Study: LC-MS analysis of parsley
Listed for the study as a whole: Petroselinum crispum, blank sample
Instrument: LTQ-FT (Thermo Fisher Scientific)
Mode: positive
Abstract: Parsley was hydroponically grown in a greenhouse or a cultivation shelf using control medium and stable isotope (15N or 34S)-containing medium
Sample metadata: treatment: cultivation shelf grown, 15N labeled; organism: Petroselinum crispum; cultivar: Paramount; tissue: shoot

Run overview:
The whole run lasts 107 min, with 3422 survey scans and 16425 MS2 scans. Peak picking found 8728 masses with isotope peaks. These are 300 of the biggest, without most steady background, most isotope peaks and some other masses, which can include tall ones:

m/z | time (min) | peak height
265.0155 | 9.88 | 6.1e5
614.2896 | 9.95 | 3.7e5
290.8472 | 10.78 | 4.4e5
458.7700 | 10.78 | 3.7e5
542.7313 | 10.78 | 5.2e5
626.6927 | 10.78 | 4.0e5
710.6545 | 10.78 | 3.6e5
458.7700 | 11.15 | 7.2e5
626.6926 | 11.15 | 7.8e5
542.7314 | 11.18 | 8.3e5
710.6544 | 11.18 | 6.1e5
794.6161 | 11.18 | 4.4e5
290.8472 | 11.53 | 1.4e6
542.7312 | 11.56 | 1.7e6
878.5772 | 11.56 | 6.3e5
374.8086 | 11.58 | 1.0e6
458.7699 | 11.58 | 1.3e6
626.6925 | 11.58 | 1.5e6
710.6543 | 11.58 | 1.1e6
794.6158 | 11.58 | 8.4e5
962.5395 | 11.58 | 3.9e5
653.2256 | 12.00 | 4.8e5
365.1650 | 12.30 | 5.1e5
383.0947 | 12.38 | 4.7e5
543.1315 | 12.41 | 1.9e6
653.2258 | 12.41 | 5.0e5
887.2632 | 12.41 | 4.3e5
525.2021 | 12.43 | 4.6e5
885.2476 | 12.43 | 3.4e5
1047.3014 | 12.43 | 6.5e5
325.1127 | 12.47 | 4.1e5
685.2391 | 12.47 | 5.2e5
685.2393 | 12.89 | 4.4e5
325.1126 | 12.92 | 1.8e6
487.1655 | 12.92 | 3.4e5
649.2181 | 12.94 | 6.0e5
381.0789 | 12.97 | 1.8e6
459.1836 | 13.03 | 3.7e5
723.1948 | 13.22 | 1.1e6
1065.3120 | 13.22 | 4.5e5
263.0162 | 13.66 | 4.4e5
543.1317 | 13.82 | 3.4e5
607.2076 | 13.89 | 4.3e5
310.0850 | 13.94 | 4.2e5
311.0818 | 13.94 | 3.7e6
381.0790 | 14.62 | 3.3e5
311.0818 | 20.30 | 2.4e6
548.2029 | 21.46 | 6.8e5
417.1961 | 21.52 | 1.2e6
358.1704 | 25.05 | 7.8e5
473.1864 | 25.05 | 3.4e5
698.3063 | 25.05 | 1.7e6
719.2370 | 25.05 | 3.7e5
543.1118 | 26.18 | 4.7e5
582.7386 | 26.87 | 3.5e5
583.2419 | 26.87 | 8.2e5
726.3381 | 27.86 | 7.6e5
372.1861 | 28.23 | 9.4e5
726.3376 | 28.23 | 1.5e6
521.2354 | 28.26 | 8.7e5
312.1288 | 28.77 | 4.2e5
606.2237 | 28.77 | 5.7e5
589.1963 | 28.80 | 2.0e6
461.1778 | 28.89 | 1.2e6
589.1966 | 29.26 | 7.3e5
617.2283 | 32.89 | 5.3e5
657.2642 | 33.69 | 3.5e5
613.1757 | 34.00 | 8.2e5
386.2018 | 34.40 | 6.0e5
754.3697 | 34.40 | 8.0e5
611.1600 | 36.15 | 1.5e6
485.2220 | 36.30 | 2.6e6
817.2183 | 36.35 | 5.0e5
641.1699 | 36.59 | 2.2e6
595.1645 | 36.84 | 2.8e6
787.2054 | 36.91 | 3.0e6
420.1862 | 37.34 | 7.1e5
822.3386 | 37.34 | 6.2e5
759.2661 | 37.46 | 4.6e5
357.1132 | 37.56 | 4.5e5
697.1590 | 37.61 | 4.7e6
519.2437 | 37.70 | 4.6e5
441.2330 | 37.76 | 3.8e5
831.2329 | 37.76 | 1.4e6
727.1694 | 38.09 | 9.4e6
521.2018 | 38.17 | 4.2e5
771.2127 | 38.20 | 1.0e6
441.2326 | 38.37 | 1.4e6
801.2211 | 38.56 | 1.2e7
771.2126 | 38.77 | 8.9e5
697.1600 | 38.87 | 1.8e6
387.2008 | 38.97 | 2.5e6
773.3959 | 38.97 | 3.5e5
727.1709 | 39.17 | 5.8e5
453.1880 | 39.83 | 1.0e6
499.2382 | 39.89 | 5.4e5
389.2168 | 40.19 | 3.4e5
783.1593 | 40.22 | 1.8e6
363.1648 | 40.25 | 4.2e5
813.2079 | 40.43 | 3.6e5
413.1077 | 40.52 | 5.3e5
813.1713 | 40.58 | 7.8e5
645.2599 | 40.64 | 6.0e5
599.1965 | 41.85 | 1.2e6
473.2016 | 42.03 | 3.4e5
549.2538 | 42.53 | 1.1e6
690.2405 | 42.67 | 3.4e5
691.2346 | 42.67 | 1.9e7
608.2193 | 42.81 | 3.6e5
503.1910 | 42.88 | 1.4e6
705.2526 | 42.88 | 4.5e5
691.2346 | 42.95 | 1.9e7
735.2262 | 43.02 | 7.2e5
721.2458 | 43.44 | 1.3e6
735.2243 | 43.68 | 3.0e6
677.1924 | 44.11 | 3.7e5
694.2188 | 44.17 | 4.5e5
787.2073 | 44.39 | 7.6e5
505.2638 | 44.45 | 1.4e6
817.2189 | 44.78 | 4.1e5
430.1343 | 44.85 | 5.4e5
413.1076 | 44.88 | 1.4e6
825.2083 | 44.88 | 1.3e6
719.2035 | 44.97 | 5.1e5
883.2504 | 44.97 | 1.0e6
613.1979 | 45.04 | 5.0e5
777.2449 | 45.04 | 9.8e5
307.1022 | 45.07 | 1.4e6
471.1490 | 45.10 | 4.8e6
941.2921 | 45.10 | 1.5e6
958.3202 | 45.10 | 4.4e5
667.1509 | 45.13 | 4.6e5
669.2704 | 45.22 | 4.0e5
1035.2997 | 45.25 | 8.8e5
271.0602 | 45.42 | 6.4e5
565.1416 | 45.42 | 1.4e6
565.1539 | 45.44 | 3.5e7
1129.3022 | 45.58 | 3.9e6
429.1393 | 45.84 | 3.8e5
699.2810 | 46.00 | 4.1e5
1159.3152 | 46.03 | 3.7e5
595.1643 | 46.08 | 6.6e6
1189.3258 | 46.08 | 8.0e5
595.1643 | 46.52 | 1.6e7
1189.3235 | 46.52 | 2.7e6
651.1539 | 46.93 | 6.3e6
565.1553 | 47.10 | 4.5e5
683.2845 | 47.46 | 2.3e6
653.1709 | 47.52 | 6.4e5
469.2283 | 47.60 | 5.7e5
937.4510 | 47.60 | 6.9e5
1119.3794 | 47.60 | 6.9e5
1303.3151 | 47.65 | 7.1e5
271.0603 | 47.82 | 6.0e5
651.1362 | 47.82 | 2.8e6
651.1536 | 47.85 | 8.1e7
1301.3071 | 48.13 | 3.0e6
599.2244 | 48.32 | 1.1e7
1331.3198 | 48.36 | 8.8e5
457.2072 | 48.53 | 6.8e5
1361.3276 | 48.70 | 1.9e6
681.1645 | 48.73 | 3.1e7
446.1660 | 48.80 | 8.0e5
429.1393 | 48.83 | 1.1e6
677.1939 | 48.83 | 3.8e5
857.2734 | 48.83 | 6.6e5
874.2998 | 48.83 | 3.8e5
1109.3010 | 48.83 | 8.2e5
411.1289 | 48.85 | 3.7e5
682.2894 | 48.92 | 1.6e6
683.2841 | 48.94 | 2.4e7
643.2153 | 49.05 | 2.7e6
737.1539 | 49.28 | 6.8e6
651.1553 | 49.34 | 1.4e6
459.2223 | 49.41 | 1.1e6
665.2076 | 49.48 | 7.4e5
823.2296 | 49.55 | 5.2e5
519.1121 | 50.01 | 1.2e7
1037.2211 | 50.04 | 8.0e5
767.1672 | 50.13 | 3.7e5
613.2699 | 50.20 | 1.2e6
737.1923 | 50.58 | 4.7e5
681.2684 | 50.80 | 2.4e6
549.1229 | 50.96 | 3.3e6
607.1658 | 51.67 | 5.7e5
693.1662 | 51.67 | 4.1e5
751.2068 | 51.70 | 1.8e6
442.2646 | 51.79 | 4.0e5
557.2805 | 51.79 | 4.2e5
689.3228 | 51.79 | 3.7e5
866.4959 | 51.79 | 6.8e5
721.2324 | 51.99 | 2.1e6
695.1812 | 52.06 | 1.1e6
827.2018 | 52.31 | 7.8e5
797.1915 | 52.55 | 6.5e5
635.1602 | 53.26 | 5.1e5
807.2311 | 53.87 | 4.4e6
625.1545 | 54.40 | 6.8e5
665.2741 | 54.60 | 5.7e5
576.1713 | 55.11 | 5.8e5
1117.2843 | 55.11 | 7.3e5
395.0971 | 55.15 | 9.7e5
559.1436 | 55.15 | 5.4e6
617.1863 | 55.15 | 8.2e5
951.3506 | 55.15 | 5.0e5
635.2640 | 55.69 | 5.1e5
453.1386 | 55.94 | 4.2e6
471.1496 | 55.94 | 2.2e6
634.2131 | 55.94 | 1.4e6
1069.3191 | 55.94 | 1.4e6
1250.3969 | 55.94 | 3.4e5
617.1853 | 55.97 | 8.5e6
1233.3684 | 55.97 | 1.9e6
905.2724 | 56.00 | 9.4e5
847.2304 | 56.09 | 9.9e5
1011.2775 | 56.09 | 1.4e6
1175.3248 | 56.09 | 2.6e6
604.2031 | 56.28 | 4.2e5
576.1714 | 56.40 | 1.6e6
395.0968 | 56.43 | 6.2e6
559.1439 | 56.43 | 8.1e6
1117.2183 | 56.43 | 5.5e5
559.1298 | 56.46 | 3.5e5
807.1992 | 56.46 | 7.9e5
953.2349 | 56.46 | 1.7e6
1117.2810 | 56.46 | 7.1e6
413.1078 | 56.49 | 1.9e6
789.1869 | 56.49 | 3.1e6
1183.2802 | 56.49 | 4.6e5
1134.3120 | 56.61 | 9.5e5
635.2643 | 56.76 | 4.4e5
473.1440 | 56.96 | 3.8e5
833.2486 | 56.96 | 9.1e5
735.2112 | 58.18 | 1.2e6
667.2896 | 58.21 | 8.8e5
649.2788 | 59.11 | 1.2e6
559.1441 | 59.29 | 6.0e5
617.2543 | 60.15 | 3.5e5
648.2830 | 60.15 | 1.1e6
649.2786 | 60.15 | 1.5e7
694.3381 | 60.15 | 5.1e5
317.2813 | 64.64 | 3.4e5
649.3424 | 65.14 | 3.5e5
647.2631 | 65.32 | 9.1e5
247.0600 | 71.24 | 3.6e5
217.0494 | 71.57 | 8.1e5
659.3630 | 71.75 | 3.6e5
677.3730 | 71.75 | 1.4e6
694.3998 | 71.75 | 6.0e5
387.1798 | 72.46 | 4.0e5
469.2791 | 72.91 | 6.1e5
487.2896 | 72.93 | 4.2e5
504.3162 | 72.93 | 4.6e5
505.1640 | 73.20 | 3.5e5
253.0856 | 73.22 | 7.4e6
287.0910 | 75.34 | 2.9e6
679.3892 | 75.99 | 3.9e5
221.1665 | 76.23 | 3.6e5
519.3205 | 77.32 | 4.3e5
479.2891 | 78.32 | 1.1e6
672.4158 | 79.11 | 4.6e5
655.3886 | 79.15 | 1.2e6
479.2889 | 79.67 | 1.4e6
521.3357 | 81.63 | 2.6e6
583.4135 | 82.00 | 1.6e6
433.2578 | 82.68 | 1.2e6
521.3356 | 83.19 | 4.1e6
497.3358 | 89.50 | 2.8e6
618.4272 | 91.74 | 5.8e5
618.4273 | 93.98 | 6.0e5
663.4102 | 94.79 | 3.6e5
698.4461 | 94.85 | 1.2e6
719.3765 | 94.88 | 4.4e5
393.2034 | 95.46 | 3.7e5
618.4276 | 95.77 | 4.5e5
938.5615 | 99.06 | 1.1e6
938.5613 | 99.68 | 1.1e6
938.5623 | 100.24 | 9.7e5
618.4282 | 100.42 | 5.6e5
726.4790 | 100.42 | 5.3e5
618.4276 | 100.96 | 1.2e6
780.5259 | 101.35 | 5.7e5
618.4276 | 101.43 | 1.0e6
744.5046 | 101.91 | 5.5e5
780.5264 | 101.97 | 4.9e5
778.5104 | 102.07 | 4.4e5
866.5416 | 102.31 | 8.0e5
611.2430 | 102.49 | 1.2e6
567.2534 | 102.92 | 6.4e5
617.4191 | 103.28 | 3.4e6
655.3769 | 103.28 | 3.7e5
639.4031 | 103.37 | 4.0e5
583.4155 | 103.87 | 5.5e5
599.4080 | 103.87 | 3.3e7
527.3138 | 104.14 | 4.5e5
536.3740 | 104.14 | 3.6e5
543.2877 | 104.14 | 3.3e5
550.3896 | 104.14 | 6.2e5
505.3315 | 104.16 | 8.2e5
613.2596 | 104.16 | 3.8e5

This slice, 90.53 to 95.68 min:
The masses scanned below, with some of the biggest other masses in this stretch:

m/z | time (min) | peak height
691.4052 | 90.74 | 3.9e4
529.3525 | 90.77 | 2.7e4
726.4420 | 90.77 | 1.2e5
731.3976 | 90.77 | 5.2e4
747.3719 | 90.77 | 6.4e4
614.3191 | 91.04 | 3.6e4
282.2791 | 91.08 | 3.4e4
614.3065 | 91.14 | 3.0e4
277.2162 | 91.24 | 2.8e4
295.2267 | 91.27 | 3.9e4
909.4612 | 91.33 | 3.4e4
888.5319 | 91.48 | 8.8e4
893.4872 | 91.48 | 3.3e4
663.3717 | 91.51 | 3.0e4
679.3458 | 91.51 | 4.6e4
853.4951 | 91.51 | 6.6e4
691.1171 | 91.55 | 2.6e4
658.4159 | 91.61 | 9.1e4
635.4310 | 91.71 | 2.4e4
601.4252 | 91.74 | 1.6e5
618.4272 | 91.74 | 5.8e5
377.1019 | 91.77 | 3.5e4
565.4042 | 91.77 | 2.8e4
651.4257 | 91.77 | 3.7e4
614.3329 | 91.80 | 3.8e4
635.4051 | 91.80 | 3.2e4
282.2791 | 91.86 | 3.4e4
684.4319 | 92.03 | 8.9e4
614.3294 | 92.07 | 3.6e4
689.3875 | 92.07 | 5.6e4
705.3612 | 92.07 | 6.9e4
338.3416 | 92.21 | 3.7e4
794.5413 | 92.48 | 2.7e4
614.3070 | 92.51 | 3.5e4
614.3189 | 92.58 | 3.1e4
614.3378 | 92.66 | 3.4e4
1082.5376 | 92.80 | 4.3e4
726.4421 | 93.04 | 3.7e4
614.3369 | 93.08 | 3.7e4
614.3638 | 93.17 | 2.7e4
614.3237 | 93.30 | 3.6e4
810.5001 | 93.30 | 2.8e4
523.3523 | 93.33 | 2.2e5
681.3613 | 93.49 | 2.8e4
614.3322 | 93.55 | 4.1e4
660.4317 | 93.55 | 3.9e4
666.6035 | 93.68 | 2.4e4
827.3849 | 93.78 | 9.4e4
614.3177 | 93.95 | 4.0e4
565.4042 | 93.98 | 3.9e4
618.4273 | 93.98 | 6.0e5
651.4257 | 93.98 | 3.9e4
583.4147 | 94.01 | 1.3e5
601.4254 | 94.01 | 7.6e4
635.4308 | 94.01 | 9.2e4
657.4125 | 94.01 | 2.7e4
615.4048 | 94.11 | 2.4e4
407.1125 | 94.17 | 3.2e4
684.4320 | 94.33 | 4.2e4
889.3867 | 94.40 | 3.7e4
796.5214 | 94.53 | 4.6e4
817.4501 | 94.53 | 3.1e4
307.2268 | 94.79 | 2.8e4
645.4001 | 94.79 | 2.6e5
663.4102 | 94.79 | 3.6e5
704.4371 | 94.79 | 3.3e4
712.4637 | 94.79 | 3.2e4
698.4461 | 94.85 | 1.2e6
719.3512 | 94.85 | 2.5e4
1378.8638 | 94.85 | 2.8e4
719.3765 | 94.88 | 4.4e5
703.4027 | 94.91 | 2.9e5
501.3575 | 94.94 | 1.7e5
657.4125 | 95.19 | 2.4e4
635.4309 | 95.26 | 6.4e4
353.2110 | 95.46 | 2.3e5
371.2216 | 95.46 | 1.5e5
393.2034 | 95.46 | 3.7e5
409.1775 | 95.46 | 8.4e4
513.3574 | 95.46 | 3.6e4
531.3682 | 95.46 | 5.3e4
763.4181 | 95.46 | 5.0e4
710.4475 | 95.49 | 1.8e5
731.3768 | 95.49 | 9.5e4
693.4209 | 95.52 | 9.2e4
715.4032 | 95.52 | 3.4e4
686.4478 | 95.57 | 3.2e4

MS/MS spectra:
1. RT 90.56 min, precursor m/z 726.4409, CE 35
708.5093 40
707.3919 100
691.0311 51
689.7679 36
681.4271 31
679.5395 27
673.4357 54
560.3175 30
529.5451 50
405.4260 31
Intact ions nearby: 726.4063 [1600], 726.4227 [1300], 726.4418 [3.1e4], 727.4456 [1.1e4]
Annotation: Tentative composition C38H64NO12+. Another ion of the same compound would help confirm this. Much of the strong signal is not assigned to this ion.

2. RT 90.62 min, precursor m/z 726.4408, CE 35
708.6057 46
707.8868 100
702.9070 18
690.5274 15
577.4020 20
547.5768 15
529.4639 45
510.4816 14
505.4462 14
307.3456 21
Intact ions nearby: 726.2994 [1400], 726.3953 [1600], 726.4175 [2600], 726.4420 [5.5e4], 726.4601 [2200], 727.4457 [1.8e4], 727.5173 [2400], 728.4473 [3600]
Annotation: Tentative composition C38H64NO12+. Another ion of the same compound would help confirm this. Much of the strong signal is not assigned to this ion.

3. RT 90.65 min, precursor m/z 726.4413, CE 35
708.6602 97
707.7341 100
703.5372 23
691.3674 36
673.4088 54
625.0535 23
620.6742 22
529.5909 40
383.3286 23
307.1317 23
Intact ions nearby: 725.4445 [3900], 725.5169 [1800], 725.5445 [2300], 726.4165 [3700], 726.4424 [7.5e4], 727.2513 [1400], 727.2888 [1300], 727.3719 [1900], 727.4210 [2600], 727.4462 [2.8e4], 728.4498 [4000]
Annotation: Tentative composition C38H64NO12+. Another ion of the same compound would help confirm this. Much of the strong signal is not assigned to this ion.

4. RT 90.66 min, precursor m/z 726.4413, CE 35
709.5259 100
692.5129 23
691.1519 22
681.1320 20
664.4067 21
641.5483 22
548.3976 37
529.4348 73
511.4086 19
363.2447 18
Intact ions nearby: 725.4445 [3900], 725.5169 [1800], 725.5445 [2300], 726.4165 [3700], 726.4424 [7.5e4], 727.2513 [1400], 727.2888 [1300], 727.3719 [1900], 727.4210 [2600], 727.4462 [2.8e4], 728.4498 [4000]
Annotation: Tentative composition C38H64NO12+. Another ion of the same compound would help confirm this. Much of the strong signal is not assigned to this ion.

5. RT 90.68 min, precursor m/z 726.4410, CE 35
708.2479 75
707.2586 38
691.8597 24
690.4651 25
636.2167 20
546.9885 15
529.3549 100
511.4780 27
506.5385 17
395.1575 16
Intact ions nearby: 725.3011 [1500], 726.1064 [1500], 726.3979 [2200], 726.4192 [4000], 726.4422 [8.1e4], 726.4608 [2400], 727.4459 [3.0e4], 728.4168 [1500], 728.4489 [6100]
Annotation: Tentative composition C38H64NO12+. Much of the strong signal is not assigned to this ion.

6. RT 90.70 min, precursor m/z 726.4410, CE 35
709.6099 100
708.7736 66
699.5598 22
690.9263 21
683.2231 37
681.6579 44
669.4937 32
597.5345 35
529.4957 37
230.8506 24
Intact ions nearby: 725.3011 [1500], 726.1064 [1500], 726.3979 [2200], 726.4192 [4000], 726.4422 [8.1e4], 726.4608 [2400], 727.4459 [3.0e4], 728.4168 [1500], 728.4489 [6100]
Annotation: Tentative composition C38H64NO12+. Another ion of the same compound would help confirm this. Much of the strong signal is not assigned to this ion.

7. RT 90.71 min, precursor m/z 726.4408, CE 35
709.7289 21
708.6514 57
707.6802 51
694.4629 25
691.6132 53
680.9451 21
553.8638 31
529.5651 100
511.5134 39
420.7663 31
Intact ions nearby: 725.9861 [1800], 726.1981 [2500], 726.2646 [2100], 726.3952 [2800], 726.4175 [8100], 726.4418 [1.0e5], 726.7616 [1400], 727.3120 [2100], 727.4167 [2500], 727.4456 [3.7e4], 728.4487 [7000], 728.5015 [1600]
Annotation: Tentative composition C38H64NO12+. Another ion of the same compound would help confirm this. Much of the strong signal is not assigned to this ion.

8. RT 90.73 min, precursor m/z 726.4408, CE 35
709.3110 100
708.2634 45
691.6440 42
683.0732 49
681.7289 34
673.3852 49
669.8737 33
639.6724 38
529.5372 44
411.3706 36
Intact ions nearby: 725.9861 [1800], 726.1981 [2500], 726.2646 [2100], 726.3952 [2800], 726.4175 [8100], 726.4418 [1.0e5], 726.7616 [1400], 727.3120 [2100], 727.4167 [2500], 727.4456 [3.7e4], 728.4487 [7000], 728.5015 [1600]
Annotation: Tentative composition C38H64NO12+. Another ion of the same compound would help confirm this. Much of the strong signal is not assigned to this ion.

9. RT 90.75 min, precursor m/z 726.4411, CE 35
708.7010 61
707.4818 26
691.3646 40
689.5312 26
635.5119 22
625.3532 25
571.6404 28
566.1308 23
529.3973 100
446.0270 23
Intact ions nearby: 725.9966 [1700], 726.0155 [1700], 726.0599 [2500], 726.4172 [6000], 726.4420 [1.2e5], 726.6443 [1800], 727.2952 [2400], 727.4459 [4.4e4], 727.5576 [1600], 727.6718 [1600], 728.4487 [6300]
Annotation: Tentative composition C38H64NO12+. Another ion of the same compound would help confirm this. Much of the strong signal is not assigned to this ion.

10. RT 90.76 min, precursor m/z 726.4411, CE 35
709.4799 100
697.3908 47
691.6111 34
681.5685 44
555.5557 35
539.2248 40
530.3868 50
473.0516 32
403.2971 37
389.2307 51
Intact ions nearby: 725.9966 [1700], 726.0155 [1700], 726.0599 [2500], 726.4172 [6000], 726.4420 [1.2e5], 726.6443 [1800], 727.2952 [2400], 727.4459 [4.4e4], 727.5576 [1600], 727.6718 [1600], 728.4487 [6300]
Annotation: Tentative composition C38H64NO12+. Another ion of the same compound would help confirm this. Much of the strong signal is not assigned to this ion.

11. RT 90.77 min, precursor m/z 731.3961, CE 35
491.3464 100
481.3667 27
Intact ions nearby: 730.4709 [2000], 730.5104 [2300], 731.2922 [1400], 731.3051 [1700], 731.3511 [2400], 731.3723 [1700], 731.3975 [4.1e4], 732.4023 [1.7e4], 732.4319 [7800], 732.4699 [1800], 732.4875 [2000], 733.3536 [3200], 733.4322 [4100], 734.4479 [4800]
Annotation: This mass peaks at the same time as that of scan 1, and together they fit one molecule, C38H60O12, as [M+NH4]+ there and [M+Na]+ here. So this ion is probably C38H60NaO12+.

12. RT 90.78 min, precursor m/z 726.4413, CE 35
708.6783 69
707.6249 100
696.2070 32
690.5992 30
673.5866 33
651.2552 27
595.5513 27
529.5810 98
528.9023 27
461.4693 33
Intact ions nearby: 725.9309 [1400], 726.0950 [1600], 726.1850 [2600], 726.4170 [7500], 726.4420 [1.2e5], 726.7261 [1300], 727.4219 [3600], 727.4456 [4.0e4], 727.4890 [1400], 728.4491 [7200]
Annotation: Tentative composition C38H64NO12+. Another ion of the same compound would help confirm this. Much of the strong signal is not assigned to this ion.

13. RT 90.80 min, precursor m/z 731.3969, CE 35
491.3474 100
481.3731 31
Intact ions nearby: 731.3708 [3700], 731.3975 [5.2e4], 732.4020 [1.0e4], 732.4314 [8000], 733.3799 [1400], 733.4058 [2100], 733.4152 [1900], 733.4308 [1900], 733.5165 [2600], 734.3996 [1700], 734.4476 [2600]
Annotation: This mass peaks at the same time as that of scan 1, and the two masses fit one molecule, C38H60O12, as [M+NH4]+ there and [M+Na]+ here. The ion is then C38H60NaO12+.

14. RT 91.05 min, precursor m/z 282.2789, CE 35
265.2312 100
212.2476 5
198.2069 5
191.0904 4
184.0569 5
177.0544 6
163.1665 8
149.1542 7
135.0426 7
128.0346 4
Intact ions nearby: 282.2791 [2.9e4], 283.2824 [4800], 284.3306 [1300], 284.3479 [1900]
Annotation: Tentative composition C18H36NO+. Much of the strong signal is not assigned to this ion.

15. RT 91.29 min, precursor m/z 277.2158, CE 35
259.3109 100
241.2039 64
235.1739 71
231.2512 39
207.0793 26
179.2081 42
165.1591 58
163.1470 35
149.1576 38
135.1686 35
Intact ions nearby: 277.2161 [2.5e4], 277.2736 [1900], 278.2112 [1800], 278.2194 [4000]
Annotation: Tentative composition C18H29O2+. Much of the strong signal is not assigned to this ion.

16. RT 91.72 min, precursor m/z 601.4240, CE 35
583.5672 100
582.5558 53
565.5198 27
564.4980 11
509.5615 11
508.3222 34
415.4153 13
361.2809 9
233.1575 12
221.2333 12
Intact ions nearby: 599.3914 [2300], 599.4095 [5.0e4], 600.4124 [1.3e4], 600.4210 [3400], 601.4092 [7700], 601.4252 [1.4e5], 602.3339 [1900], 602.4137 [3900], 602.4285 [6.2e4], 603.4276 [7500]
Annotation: Tentative composition C40H57O4+. A better scan would help confirm this. Much of the strong signal is not assigned to this ion.

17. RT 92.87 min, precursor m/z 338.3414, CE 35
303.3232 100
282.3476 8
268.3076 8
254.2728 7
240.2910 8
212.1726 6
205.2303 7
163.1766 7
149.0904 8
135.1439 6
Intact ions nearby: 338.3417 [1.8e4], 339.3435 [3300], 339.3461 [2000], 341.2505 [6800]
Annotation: Tentative composition C22H44NO+. A better scan would help confirm this. Much of the strong signal is not assigned to this ion.

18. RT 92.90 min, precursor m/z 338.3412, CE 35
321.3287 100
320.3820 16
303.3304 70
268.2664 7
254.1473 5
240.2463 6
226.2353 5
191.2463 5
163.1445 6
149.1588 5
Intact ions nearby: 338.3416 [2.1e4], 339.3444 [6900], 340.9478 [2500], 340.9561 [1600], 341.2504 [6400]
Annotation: Tentative composition C22H44NO+. A better scan would help confirm this. Much of the strong signal is not assigned to this ion.

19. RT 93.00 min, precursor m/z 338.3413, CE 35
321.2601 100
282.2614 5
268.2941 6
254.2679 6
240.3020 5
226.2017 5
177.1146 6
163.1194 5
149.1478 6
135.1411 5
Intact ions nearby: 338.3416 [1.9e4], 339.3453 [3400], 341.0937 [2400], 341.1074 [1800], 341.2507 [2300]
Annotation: Tentative composition C22H44NO+. A better scan would help confirm this. Much of the strong signal is not assigned to this ion.

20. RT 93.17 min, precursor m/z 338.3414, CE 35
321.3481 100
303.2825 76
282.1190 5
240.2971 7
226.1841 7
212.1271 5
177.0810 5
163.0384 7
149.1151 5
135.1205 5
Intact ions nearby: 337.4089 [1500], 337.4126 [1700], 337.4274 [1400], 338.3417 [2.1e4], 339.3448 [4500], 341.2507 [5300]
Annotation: Tentative composition C22H44NO+. A better scan would help confirm this. Much of the strong signal is not assigned to this ion.

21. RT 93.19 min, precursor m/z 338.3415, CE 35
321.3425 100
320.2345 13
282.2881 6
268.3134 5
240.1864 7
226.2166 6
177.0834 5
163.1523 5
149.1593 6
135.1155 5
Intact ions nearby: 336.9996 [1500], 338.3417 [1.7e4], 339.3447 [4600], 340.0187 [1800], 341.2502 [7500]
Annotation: Tentative composition C22H44NO+. A better scan would help confirm this. Much of the strong signal is not assigned to this ion.

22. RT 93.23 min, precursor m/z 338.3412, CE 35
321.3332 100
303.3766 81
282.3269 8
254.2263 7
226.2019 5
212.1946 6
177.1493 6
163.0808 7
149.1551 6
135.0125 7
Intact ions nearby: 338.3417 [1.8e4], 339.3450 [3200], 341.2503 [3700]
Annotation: Tentative composition C22H44NO+. A better scan would help confirm this. Much of the strong signal is not assigned to this ion.

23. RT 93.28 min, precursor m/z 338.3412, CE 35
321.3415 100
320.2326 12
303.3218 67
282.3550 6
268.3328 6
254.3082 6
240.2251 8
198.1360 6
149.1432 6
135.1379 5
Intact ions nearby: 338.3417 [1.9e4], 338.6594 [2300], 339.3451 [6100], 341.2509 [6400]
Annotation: Tentative composition C22H44NO+. A better scan would help confirm this.

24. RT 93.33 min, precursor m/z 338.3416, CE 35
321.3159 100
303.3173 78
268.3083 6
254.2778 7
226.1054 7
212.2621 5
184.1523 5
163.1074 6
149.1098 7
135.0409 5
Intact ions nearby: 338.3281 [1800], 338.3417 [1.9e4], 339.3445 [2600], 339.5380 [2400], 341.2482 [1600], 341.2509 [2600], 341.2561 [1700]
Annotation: Tentative composition C22H44NO+. (p = 0.85).
Peaks: 321.3159 C22H41O+ (NH3 lost)

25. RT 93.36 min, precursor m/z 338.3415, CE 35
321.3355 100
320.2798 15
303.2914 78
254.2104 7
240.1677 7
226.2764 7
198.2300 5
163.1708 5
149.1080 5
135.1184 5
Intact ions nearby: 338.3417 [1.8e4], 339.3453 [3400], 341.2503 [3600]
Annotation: Tentative composition C22H44NO+. A better scan would help confirm this. Much of the strong signal is not assigned to this ion.

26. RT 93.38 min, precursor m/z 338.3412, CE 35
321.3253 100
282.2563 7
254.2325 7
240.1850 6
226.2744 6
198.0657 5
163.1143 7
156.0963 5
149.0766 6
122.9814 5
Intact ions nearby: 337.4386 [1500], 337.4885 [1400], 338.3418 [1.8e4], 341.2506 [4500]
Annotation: Tentative composition C22H44NO+. A better scan would help confirm this. Much of the strong signal is not assigned to this ion.

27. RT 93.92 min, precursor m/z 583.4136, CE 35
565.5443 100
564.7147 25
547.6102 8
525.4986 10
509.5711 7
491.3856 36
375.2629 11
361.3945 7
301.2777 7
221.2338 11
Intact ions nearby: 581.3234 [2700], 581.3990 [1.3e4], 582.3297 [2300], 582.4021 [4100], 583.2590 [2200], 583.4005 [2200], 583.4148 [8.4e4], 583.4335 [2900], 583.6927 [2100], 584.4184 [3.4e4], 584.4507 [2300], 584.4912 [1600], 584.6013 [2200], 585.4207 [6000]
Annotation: Tentative composition C40H55O3+. Another ion of the same compound would help confirm this. Much of the strong signal is not assigned to this ion.

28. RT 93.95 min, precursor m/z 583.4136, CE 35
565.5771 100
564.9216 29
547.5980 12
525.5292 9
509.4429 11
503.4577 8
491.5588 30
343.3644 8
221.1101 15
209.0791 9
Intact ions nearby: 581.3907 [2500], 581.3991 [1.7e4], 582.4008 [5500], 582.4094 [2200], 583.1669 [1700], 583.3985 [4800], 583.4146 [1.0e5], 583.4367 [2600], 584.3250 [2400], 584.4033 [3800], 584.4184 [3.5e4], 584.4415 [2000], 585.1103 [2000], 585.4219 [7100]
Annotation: Tentative composition C40H55O3+. Another ion of the same compound would help confirm this. Much of the strong signal is not assigned to this ion.

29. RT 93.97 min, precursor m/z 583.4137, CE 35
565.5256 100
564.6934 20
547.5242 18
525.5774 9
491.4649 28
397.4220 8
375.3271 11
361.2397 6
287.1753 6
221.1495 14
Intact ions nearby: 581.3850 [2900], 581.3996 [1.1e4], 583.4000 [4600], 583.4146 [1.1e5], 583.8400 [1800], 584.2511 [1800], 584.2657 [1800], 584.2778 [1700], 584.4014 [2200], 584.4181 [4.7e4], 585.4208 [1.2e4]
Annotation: Tentative composition C40H55O3+. Another ion of the same compound would help confirm this. Much of the strong signal is not assigned to this ion.

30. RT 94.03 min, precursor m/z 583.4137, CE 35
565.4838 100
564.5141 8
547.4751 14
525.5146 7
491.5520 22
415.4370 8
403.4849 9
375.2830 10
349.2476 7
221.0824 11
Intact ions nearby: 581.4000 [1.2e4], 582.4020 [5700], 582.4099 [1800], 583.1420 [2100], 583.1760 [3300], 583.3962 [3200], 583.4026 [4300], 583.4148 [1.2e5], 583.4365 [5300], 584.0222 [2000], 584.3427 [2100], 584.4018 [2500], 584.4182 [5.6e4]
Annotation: Tentative composition C40H55O3+. Another ion of the same compound would help confirm this. Much of the strong signal is not assigned to this ion.

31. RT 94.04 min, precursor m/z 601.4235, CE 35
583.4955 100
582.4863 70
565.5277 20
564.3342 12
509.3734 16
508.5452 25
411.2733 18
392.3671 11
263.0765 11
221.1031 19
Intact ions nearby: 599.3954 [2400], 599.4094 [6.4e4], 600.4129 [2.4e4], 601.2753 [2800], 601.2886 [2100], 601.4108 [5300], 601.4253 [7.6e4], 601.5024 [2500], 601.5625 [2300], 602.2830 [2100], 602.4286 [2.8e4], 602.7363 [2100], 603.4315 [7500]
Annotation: Tentative composition C40H57O4+. A better scan would help confirm this. Much of the strong signal is not assigned to this ion.

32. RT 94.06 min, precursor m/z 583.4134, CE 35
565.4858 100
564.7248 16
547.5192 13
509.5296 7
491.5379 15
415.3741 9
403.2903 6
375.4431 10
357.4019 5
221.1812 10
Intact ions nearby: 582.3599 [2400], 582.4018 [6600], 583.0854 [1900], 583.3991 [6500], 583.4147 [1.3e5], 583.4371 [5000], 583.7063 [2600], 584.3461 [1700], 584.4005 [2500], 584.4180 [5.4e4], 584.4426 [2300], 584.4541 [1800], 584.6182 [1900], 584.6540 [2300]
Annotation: Tentative composition C40H55O3+. Another ion of the same compound would help confirm this. Much of the strong signal is not assigned to this ion.

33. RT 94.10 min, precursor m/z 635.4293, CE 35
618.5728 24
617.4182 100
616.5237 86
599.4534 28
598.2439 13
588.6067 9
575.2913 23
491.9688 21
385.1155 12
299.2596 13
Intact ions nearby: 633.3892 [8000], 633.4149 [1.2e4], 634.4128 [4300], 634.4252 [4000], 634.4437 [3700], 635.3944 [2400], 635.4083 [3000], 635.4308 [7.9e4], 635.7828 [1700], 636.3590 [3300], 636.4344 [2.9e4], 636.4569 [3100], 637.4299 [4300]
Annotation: Losses from the precursor: H2O to 617.4182, HCl to 599.4534.

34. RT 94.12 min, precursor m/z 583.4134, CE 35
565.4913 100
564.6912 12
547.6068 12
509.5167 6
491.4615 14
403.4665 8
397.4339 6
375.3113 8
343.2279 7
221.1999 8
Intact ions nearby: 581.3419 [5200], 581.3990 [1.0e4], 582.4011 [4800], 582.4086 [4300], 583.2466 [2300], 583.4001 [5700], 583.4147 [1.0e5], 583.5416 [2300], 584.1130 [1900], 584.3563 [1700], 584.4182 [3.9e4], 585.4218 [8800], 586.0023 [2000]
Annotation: Tentative composition C40H55O3+. Another ion of the same compound would help confirm this. Much of the strong signal is not assigned to this ion.

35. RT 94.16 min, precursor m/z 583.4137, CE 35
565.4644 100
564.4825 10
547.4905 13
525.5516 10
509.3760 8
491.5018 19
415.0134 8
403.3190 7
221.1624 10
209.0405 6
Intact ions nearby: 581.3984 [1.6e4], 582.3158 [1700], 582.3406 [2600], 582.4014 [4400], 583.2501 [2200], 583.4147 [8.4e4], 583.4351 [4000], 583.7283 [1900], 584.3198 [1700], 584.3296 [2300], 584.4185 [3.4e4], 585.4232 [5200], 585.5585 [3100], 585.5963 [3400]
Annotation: Tentative composition C40H55O3+. Another ion of the same compound would help confirm this. Much of the strong signal is not assigned to this ion.

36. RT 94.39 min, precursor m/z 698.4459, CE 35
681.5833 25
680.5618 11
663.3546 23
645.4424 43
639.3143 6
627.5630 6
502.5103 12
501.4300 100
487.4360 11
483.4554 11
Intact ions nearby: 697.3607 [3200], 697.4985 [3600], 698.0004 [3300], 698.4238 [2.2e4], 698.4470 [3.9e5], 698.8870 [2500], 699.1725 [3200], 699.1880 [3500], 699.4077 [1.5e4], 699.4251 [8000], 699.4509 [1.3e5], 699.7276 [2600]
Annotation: Tentative formulas, best first: C37H64NO11+, score 0.45.

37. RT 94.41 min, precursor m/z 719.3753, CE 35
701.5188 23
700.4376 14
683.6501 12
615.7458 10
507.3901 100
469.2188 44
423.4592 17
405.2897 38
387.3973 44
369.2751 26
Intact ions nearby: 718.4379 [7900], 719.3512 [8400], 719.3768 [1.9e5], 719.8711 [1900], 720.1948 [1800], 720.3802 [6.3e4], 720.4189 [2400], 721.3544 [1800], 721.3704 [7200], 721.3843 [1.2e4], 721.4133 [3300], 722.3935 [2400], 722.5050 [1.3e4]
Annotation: Tentative formulas, best first: C37H55N2O12+, score 0.20.

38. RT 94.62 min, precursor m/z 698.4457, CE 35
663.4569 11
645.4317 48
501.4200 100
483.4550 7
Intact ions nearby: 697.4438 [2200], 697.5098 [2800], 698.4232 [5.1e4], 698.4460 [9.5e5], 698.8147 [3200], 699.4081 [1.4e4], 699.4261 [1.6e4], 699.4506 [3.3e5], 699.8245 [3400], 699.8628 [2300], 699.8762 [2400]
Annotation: No confident match or formula.

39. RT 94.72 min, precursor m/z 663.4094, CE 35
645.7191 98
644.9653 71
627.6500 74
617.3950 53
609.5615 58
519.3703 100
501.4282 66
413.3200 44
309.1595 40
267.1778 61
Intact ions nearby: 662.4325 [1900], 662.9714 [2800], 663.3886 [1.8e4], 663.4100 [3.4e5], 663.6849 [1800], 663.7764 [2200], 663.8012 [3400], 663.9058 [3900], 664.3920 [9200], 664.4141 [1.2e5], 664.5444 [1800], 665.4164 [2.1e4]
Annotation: Not annotated.

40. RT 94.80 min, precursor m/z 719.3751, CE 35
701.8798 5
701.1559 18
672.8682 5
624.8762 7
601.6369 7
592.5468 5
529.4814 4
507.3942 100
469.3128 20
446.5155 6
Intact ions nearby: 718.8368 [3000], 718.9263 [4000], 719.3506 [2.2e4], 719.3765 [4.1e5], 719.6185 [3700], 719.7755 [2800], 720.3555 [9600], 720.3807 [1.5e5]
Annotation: Tentative formulas, best first: C37H55N2O12+, score 0.10.

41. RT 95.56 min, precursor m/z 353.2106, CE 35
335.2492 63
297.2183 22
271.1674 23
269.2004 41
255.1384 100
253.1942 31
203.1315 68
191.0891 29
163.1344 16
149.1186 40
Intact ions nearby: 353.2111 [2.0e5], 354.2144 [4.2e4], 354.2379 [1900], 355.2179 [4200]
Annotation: Tentative composition C23H29O3+. Much of the strong signal is not assigned to this ion.

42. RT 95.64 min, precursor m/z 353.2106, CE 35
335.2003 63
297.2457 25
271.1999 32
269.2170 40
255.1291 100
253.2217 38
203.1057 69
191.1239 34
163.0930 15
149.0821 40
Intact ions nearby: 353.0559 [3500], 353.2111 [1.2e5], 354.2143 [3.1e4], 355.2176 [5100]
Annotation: Losses from the precursor: H2O to 335.2003. Fragments with one fitting formula: 149.0821 C7H9N4+.

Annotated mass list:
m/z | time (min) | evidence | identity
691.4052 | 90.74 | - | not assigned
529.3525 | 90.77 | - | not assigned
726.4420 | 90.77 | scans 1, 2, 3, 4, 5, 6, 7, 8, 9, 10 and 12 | tentatively C38H64NO12+ (the spectrum may be mixed), which with 731.3976 and 747.3719 fits [M+NH4]+ of C38H60O12
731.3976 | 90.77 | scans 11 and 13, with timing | probably [M+Na]+ of the molecule that gives 726.4420 (tentatively C38H60O12)
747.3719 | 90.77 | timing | probably [M+K]+ of the molecule that gives 726.4420 (tentatively C38H60O12)
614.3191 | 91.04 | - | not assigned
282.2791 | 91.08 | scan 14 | tentatively C18H36NO+ (the spectrum may be mixed)
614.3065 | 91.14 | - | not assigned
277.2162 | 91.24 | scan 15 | tentatively C18H29O2+ (the spectrum may be mixed)
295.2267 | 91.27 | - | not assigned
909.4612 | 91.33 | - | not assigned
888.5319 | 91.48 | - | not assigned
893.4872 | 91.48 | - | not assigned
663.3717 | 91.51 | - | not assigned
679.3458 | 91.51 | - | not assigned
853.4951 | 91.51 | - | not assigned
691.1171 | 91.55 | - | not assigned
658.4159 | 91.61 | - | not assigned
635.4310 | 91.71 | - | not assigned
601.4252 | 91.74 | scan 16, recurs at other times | tentatively C40H57O4+ (the spectrum may be mixed) (perhaps background, or a peak's tail)
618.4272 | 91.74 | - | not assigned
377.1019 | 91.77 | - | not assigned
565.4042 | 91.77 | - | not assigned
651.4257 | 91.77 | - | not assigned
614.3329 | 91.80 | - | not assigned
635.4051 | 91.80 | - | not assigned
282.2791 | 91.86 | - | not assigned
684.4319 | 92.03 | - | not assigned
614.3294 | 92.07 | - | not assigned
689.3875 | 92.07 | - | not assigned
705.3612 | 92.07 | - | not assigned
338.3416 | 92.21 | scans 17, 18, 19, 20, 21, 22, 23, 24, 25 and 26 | tentatively C22H44NO+ (the spectrum may be mixed)
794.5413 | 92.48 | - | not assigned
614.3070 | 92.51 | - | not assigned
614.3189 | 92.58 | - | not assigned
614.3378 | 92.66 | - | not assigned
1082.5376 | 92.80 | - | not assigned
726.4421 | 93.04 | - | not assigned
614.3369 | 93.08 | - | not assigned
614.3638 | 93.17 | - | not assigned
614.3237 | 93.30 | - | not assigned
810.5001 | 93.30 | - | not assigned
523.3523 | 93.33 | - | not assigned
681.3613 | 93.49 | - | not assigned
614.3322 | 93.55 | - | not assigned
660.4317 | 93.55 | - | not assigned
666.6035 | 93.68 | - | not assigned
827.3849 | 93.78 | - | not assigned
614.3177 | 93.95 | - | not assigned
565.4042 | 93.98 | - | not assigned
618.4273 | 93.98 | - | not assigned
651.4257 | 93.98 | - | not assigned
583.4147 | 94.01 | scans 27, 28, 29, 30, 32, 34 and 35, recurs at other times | tentatively C40H55O3+ (the spectrum may be mixed) (perhaps background, or a peak's tail)
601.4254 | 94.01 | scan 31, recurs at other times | tentatively C40H57O4+ (the spectrum may be mixed) (perhaps background, or a peak's tail)
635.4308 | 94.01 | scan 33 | not assigned
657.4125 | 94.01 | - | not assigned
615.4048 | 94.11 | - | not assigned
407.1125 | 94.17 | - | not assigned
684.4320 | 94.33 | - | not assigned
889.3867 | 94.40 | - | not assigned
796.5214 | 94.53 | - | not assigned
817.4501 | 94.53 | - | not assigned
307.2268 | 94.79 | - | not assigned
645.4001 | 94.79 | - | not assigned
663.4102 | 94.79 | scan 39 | not assigned
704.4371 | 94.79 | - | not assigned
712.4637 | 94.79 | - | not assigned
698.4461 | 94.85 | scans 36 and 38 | not assigned
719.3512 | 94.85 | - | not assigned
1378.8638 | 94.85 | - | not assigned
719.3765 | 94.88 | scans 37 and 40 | not assigned
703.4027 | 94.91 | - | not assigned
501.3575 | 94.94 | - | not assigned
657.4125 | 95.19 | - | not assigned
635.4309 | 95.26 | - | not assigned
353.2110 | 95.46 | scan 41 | tentatively C23H29O3+ (the spectrum may be mixed)
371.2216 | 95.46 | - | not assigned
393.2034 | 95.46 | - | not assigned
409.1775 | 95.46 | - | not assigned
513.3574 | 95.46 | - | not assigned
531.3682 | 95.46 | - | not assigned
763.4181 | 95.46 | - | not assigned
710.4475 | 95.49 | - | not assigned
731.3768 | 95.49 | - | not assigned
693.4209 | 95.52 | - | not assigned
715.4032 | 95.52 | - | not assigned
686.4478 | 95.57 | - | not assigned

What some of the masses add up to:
- At 90.77 min, 3 masses probably come from one molecule, C38H60O12: 726.4420 [M+NH4]+, 731.3976 [M+Na]+ and 747.3719 [M+K]+.